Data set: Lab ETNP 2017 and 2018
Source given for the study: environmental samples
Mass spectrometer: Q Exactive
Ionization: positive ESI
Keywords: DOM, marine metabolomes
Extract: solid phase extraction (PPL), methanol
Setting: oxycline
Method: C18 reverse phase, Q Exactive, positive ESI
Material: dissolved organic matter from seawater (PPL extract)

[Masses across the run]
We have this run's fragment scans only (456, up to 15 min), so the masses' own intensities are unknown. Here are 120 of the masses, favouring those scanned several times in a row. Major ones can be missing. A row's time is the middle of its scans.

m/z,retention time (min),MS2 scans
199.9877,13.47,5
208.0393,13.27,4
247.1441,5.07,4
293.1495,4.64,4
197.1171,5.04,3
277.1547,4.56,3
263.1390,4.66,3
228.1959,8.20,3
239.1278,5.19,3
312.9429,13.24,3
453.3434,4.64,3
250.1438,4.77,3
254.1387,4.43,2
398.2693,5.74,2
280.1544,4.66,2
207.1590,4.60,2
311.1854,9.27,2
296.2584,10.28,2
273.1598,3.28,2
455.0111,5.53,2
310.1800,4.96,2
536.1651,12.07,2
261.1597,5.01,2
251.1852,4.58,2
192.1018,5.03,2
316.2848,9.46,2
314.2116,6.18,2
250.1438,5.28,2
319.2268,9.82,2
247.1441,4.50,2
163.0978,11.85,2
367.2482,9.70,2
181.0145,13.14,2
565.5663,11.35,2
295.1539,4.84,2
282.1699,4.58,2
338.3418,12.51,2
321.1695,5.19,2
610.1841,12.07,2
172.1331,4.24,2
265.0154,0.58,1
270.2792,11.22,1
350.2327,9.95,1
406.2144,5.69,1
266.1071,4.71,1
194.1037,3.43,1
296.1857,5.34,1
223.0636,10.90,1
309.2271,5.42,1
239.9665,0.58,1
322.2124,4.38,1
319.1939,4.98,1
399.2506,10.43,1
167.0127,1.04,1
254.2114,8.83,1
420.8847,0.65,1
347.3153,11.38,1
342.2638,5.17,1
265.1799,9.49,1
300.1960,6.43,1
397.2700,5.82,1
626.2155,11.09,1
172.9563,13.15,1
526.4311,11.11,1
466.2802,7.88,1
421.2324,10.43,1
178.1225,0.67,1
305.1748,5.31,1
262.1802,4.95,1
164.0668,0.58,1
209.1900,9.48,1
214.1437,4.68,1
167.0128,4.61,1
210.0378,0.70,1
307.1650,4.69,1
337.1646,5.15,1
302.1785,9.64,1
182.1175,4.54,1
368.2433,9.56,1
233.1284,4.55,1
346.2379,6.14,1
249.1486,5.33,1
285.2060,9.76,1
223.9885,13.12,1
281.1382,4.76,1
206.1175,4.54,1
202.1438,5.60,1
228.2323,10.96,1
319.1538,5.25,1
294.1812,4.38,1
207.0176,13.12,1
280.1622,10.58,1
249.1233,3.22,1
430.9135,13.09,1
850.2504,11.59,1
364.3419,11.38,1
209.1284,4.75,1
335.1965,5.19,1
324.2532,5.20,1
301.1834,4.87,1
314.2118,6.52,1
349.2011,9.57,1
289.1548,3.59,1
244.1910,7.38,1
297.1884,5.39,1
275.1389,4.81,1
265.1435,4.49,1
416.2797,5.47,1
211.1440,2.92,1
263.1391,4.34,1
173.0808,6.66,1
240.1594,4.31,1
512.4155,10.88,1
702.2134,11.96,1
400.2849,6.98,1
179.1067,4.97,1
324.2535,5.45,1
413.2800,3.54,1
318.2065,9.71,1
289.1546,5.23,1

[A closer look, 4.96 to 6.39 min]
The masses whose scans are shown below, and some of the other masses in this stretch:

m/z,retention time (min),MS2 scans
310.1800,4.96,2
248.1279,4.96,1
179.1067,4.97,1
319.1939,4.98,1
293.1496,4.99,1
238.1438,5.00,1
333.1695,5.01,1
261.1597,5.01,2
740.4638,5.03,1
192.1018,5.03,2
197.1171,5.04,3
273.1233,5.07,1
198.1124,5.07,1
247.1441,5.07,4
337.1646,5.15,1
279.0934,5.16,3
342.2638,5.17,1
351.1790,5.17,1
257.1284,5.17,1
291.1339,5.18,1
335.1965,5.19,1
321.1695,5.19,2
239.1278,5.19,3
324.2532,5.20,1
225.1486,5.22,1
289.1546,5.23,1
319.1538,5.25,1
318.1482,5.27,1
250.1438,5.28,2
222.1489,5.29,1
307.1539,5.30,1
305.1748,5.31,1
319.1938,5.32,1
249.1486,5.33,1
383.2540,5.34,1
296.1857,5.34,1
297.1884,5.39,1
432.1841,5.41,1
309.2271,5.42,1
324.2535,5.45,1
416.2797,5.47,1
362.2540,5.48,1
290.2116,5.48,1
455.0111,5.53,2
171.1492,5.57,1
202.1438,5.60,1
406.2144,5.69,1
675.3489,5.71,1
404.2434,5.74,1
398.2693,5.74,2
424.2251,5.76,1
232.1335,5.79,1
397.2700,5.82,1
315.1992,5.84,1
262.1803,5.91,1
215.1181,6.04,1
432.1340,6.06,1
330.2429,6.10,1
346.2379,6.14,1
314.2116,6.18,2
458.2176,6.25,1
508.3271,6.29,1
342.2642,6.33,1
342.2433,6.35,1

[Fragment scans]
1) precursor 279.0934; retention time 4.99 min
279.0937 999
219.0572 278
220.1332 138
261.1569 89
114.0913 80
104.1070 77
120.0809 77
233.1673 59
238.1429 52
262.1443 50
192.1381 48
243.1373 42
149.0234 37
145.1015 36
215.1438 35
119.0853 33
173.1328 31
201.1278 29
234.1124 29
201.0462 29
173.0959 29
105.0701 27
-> Mass differences fit C6H6 to 201.0462. Fragments with one fitting formula: 120.0809 C8H10N+, 114.0913 C6H12NO+, 104.1070 C5H14NO+. Often a marker: 120.0809 (phenylalanine immonium), 104.1070 (choline); isomers are possible.

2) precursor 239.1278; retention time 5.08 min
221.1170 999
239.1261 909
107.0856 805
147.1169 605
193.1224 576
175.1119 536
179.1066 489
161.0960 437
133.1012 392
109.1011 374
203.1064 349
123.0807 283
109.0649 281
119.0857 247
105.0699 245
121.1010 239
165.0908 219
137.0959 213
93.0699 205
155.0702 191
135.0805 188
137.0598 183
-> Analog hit: artemisinin | CC1CCC2C(C)C(=O)OC3OC4(C)CCC1C32OO4 | [M+H-H2O]+ | delta -26.0157 | -C2H2. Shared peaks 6, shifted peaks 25. That gives C13H19O4+. The formula is firmer than the structure.
Peak assignments:
- 239.1261 C13H19O4+ (precursor)
- 221.1170 C13H17O3+ (H2O lost)
- 203.1064 C13H15O2+ (2 H2O lost)
- 193.1224 C12H17O2+ (CH2O2 lost)
- 179.1066 C11H15O2+ (C2H4O2 lost)
- 175.1119 C12H15O+ (CH2O2 + H2O lost)
- 165.0908 C10H13O2+ (C3H6O2 lost)
- 161.0960 C11H13O+ (C2H6O3 lost)
- 147.1169 C11H15+ (C2H4O4 lost)
- 137.0959 C9H13O+
- 135.0805 C9H11O+
- 133.1012 C10H13+
- 123.0807 C8H11O+
- 121.1010 C9H13+
- 119.0857 C9H11+
- 109.0649 C7H9O+
- 107.0856 C8H11+
- 105.0699 C8H9+
- 93.0699 C7H9+

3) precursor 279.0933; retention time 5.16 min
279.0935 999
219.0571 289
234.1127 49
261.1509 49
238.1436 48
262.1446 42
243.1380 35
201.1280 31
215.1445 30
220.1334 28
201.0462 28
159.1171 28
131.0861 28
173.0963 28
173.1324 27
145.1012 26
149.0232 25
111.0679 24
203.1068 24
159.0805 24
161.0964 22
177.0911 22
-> Best ion formula, uncertain: C18H16OP+. A better scan would help confirm this.

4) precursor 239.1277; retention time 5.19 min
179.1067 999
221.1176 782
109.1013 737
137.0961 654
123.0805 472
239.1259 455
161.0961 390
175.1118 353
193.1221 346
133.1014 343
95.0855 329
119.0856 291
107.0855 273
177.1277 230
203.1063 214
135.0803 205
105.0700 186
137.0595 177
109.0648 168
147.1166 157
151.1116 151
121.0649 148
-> Level 3: related to the [M+H-H2O]+ ion of artemisinin, CC1CCC2C(C)C(=O)OC3OC4(C)CCC1C32OO4, with -C2H2 (-26.0157 Da). 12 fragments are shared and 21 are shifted. Ion formula C13H19O4+. The formula is firmer than the structure.
Peak assignments:
- 239.1259 C13H19O4+ (precursor)
- 221.1176 C13H17O3+ (H2O lost)
- 203.1063 C13H15O2+ (2 H2O lost)
- 193.1221 C12H17O2+ (CH2O2 lost)
- 179.1067 C11H15O2+ (C2H4O2 lost)
- 177.1277 C12H17O+ (CH2O3 lost)
- 175.1118 C12H15O+ (CH2O2 + H2O lost)
- 161.0961 C11H13O+ (C2H6O3 lost)
- 151.1116 C10H15O+ (C3H4O3 lost)
- 147.1166 C11H15+ (C2H4O4 lost)
- 137.0961 C9H13O+
- 135.0803 C9H11O+
- 133.1014 C10H13+
- 123.0805 C8H11O+
- 121.0649 C8H9O+
- 119.0856 C9H11+
- 109.0648 C7H9O+
- 107.0855 C8H11+
- 105.0700 C8H9+
- 95.0855 C7H11+

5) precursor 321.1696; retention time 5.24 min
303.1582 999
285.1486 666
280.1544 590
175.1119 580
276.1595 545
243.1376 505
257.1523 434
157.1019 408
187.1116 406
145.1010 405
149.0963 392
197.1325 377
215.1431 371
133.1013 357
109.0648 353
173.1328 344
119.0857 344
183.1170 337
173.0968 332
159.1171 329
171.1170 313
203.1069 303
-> Mass differences fit H2O to 303.1582, 2 H2O to 285.1486, C6H10O4 to 175.1119, C6H10O5 to 159.1171. Fragments with one fitting formula: 173.1328 C13H17+, 171.1170 C13H15+, 159.1171 C12H15+, 149.0963 C10H13O+, 145.1010 C11H13+, 133.1013 C10H13+, 119.0857 C9H11+, 109.0648 C7H9O+.

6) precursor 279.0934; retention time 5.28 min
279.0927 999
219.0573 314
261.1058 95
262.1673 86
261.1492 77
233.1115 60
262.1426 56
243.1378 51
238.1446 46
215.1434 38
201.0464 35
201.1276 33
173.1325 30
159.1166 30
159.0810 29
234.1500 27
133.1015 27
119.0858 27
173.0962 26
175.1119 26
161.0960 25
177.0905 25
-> Best ion formula, uncertain: C18H16OP+. A better scan would help confirm this.

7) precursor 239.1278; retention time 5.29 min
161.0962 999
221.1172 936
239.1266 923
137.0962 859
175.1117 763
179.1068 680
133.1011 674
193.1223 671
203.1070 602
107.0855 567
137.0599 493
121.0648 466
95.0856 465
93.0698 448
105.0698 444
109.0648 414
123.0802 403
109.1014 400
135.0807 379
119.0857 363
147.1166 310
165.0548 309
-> Ion C13H19O4+, likely [M+H]+ of C13H18O4; structure open.
Peak assignments:
- 239.1266 C13H19O4+ (precursor)
- 221.1172 C13H17O3+ (H2O lost)
- 203.1070 C13H15O2+ (2 H2O lost)
- 193.1223 C12H17O2+ (CH2O2 lost)
- 179.1068 C11H15O2+ (C2H4O2 lost)
- 175.1117 C12H15O+ (CH2O2 + H2O lost)
- 165.0548 C9H9O3+ (C4H10O lost)
- 161.0962 C11H13O+ (C2H6O3 lost)
- 147.1166 C11H15+ (C2H4O4 lost)
- 137.0962 C9H13O+
- 137.0599 C8H9O2+
- 135.0807 C9H11O+
- 133.1011 C10H13+
- 123.0802 C8H11O+
- 121.0648 C8H9O+
- 119.0857 C9H11+
- 109.1014 C8H13+
- 109.0648 C7H9O+
- 107.0855 C8H11+
- 105.0698 C8H9+
- 95.0856 C7H11+
- 93.0698 C7H9+

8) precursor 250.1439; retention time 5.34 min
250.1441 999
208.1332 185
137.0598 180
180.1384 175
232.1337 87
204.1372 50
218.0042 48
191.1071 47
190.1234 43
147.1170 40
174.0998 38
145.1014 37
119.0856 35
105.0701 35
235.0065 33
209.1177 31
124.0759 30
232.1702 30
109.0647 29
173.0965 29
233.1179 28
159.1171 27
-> Composition C14H20NO3+; not identified further.
Peak assignments:
- 250.1441 C14H20NO3+ (precursor)
- 233.1179 C14H17O3+ (NH3 lost)
- 232.1337 C14H18NO2+ (H2O lost)
- 209.1177 C12H17O3+ (C2H3N lost)
- 208.1332 C12H18NO2+ (C2H2O lost)
- 191.1071 C12H15O2+ (C2H5NO lost)
- 190.1234 C12H16NO+ (C2H4O2 lost)
- 180.1384 C11H18NO+ (C3H2O2 lost)
- 173.0965 C12H13O+ (C2H7NO2 lost)
- 159.1171 C12H15+ (C2H5NO3 lost)
- 147.1170 C11H15+
- 145.1014 C11H13+
- 137.0598 C8H9O2+
- 124.0759 C7H10NO+
- 119.0856 C9H11+
- 109.0647 C7H9O+
- 105.0701 C8H9+

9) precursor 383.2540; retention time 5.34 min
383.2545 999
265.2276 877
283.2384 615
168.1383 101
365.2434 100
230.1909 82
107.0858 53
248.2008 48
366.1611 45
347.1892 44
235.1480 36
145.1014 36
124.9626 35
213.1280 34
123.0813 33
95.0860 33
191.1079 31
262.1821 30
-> Ion C20H35N2O5+, likely [M+H]+ of C20H34N2O5; structure open.
Peak assignments:
- 383.2545 C20H35N2O5+ (precursor)
- 365.2434 C20H33N2O4+ (H2O lost)
- 283.2384 C16H31N2O2+
- 265.2276 C16H29N2O+
- 248.2008 C16H26NO+
- 235.1480 C18H19+
- 230.1909 C16H24N+
- 168.1383 C10H18NO+
- 145.1014 C11H13+
- 107.0858 C8H11+

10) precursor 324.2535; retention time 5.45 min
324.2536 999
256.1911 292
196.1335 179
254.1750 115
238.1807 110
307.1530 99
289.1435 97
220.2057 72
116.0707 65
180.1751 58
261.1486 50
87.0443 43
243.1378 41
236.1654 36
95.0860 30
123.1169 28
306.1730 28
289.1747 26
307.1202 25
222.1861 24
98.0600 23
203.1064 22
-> Composition C19H34NO3+; not identified further.
Peak assignments:
- 324.2536 C19H34NO3+ (precursor)
- 256.1911 C14H26NO3+ (C5H8 lost)
- 254.1750 C14H24NO3+ (C5H10 lost)
- 238.1807 C14H24NO2+ (C5H10O lost)
- 236.1654 C14H22NO2+ (C5H12O lost)
- 222.1861 C14H24NO+
- 220.2057 C15H26N+
- 196.1335 C11H18NO2+
- 180.1751 C12H22N+
- 123.1169 C9H15+
- 116.0707 C5H10NO2+
- 98.0600 C5H8NO+
- 95.0860 C7H11+
- 87.0443 C4H7O2+

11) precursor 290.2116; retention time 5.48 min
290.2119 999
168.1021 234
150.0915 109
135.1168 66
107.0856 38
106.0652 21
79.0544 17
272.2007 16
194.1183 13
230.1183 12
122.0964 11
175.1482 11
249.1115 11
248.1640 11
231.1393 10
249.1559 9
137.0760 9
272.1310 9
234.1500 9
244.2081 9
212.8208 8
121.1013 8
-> Composition C18H28NO2+; not identified further.
Peak assignments:
- 290.2119 C18H28NO2+ (precursor)
- 272.2007 C18H26NO+ (H2O lost)
- 248.1640 C15H22NO2+ (C3H6 lost)
- 194.1183 C11H16NO2+ (C7H12 lost)
- 175.1482 C13H19+
- 168.1021 C9H14NO2+
- 150.0915 C9H12NO+
- 135.1168 C10H15+
- 122.0964 C8H12N+
- 107.0856 C8H11+
- 106.0652 C7H8N+
- 79.0544 C6H7+

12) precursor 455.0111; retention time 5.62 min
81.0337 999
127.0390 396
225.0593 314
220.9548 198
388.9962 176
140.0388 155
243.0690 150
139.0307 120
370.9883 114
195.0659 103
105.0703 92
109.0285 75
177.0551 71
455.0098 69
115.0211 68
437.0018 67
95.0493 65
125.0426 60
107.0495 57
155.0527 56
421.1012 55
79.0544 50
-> Fragments with one fitting formula: 127.0390 C6H7O3+, 109.0285 C6H5O2+, 107.0495 C7H7O+, 105.0703 C8H9+, 95.0493 C6H7O+, 81.0337 C5H5O+, 79.0544 C6H7+.

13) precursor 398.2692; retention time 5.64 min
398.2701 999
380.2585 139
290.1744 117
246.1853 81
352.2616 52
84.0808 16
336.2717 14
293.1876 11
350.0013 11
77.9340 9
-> Composition C25H36NO3+; not identified further.
Peak assignments:
- 398.2701 C25H36NO3+ (precursor)
- 380.2585 C25H34NO2+ (H2O lost)
- 290.1744 C17H24NO3+
- 246.1853 C16H24NO+
- 84.0808 C5H10N+

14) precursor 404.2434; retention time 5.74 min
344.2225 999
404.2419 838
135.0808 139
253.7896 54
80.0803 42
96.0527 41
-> Composition C23H34NO5+; not identified further.
Peak assignments:
- 404.2419 C23H34NO5+ (precursor)
- 344.2225 C21H30NO3+ (C2H4O2 lost)
- 135.0808 C9H11O+

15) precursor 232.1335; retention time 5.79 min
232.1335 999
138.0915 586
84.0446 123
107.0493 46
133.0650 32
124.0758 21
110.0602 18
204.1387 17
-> Ion C14H18NO2+, likely [M+H]+ of C14H17NO2; structure open.
Peak assignments:
- 232.1335 C14H18NO2+ (precursor)
- 138.0915 C8H12NO+ (C6H6O lost)
- 133.0650 C9H9O+ (C5H9NO lost)
- 107.0493 C7H7O+
- 84.0446 C4H6NO+

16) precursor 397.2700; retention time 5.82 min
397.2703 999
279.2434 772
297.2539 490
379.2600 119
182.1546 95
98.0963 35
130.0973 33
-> Best ion formula, uncertain: C21H37N2O5+.
Peak assignments:
- 397.2703 C21H37N2O5+ (precursor)
- 379.2600 C21H35N2O4+ (H2O lost)
- 297.2539 C17H33N2O2+
- 279.2434 C17H31N2O+
- 182.1546 C11H20NO+
- 98.0963 C6H12N+

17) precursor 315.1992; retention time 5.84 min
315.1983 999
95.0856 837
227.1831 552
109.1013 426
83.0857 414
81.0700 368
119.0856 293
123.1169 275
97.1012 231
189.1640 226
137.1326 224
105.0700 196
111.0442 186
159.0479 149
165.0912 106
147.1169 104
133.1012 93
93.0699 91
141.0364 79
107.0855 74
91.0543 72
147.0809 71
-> Fragments with one fitting formula: 137.1326 C10H17+, 123.1169 C9H15+, 111.0442 C6H7O2+, 109.1013 C8H13+, 107.0855 C8H11+, 105.0700 C8H9+, 97.1012 C7H13+, 95.0856 C7H11+, 93.0699 C7H9+, 91.0543 C7H7+, 83.0857 C6H11+, 81.0700 C6H9+. Tentative formulas, best first: C17H31O3S+ 0.40. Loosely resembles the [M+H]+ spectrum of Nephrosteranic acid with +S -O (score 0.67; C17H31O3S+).

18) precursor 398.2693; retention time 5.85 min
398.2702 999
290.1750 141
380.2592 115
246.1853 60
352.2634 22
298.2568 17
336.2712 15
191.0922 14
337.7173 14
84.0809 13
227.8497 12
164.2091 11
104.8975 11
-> Composition C25H36NO3+; not identified further.
Peak assignments:
- 398.2702 C25H36NO3+ (precursor)
- 380.2592 C25H34NO2+ (H2O lost)
- 352.2634 C24H34NO+ (CH2O2 lost)
- 290.1750 C17H24NO3+
- 246.1853 C16H24NO+
- 84.0809 C5H10N+

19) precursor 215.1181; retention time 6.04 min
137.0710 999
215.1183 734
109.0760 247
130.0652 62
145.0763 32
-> Ion C13H15N2O+, likely [M+H]+ of C13H14N2O; structure open.
Candidates for C13H14N2O [M+H]+, with the chance of each:
- Butrepyrazinone, Cc1nc(Cc2ccccc2)c(=O)[nH]c1C 13%
- something else 87%
Peak assignments:
- 215.1183 C13H15N2O+ (precursor)
- 137.0710 C7H9N2O+ (C6H6 lost)
- 130.0652 C9H8N+ (C4H7NO lost)
- 109.0760 C6H9N2+

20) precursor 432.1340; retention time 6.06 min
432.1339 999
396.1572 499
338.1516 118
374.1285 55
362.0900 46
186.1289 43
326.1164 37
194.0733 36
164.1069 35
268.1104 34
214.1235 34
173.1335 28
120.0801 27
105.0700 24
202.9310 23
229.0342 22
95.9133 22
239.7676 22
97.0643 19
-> Mass differences fit HCl to 396.1572. Fragments with one fitting formula: 164.1069 C10H14NO+.

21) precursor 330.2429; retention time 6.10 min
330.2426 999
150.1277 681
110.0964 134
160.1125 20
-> Composition C21H32NO2+; not identified further.
Peak assignments:
- 330.2426 C21H32NO2+ (precursor)
- 150.1277 C10H16N+
- 110.0964 C7H12N+

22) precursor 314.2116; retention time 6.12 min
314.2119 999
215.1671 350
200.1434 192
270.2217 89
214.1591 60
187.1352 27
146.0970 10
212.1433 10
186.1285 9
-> Composition C20H28NO2+; not identified further. A better scan would help confirm this.
Peak assignments:
- 314.2119 C20H28NO2+ (precursor)
- 270.2217 C19H28N+ (CO2 lost)
- 215.1671 C15H21N+•
- 214.1591 C15H20N+
- 200.1434 C14H18N+

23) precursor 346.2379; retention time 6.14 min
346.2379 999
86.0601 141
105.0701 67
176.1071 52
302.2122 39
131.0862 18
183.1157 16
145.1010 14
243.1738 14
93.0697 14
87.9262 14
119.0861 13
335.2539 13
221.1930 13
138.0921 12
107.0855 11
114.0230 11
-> Best ion formula, uncertain: C21H32NO3+. This ion alone may not settle the call.
Peak assignments:
- 346.2379 C21H32NO3+ (precursor)
- 302.2122 C19H28NO2+ (C2H4O lost)
- 243.1738 C17H23O+
- 176.1071 C11H14NO+
- 145.1010 C11H13+
- 138.0921 C8H12NO+
- 131.0862 C10H11+
- 119.0861 C9H11+
- 107.0855 C8H11+
- 105.0701 C8H9+
- 93.0697 C7H9+
- 86.0601 C4H8NO+

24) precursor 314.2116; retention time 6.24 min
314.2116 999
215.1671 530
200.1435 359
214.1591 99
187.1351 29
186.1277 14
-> Composition C20H28NO2+; not identified further. A better scan would help confirm this.
Peak assignments:
- 314.2116 C20H28NO2+ (precursor)
- 215.1671 C15H21N+•
- 214.1591 C15H20N+
- 200.1435 C14H18N+

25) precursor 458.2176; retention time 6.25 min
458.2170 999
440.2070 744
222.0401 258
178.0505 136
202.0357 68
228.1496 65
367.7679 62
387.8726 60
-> Best ion formula, uncertain: C25H32NO7+.
Candidates for C25H31NO7 [M+H]+, with the chance of each:
- COc1ccc2c(c1)C13CCN(CC4CC4)C(C2)C1(O)CC(CC(=O)O)(CC(=O)O)C(=O)C3 12%
- something else 88%
Peak assignments:
- 458.2170 C25H32NO7+ (precursor)
- 440.2070 C25H30NO6+ (H2O lost)
- 222.0401 C10H8NO5+
- 202.0357 C7H8NO6+
- 178.0505 C9H8NO3+

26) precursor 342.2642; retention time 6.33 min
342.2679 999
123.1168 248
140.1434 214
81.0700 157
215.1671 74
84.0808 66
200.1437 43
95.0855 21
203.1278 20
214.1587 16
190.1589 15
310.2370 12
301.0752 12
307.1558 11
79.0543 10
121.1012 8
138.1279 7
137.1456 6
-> Tentative formulas, best first: C19H36NO4+ 0.77. If C19H36NO4+: assigned ions: 310.2370 C18H32NO3+, 203.1278 C10H19O4+, 140.1434 C9H18N+, 123.1168 C9H15+, 95.0855 C7H11+, 84.0808 C5H10N+, 81.0700 C6H9+, 79.0543 C6H7+.

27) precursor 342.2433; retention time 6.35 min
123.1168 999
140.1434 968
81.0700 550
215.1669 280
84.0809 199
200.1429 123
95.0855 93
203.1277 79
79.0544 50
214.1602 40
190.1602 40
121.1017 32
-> Tentative formulas, best first: C22H32NO2+ 0.76. The first would be C22H31NO2 as [M+H]+. If C22H32NO2+: assigned ions: 200.1429 C14H18N+, 140.1434 C9H18N+, 123.1168 C9H15+, 95.0855 C7H11+, 84.0809 C5H10N+, 81.0700 C6H9+, 79.0544 C6H7+.

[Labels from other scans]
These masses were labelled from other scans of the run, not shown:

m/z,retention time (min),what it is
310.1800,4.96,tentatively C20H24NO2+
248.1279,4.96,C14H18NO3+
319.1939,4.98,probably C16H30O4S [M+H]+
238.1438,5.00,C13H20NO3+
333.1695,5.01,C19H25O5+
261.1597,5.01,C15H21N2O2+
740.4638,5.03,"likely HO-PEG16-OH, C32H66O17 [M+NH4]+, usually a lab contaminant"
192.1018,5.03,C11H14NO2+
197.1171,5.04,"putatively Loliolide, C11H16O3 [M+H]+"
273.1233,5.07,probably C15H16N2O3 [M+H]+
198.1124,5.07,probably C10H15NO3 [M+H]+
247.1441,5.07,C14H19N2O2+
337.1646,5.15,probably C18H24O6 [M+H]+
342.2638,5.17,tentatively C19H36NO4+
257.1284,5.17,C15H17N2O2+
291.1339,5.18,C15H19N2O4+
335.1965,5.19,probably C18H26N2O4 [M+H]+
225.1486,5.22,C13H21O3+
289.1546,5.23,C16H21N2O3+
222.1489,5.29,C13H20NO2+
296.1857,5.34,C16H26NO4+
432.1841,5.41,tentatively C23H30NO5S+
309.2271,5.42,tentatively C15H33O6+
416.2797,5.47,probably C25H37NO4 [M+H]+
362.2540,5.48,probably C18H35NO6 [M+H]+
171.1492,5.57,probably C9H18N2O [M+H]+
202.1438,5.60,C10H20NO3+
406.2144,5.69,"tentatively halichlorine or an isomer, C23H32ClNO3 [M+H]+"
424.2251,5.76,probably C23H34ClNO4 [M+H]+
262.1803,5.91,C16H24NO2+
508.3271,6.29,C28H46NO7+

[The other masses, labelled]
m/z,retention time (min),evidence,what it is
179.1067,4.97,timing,probably [M+H-H2O]+ of the molecule that gives 197.1171 (putatively Loliolide)
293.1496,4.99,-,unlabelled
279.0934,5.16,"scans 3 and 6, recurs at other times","tentatively C18H16OP+ (perhaps background, or a peak's tail)"
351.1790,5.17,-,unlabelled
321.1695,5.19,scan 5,unlabelled
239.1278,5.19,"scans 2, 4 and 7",probably C13H18O4 [M+H]+
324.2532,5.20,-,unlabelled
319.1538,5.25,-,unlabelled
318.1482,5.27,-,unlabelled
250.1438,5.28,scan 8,C14H20NO3+
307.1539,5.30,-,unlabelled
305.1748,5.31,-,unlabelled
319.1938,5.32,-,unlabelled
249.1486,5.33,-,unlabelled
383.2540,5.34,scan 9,probably C20H34N2O5 [M+H]+
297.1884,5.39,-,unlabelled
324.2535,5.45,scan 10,C19H34NO3+
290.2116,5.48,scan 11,C18H28NO2+
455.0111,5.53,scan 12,unlabelled
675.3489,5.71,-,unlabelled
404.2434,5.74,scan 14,C23H34NO5+
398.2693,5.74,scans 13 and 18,C25H36NO3+
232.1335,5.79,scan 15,probably C14H17NO2 [M+H]+
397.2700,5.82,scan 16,tentatively C21H37N2O5+
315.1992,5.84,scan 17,unlabelled
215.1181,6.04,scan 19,probably C13H14N2O [M+H]+
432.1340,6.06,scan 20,unlabelled
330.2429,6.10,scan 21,C21H32NO2+
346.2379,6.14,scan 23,tentatively C21H32NO3+
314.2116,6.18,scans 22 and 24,probably C20H28NO2+
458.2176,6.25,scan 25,tentatively C25H32NO7+
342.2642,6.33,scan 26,unlabelled
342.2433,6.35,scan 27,unlabelled

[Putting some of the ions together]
- At 5.04 min, 2 masses probably come from one molecule, putatively Loliolide (C11H16O3): 197.1171 [M+H]+ and 179.1067 [M+H-H2O]+.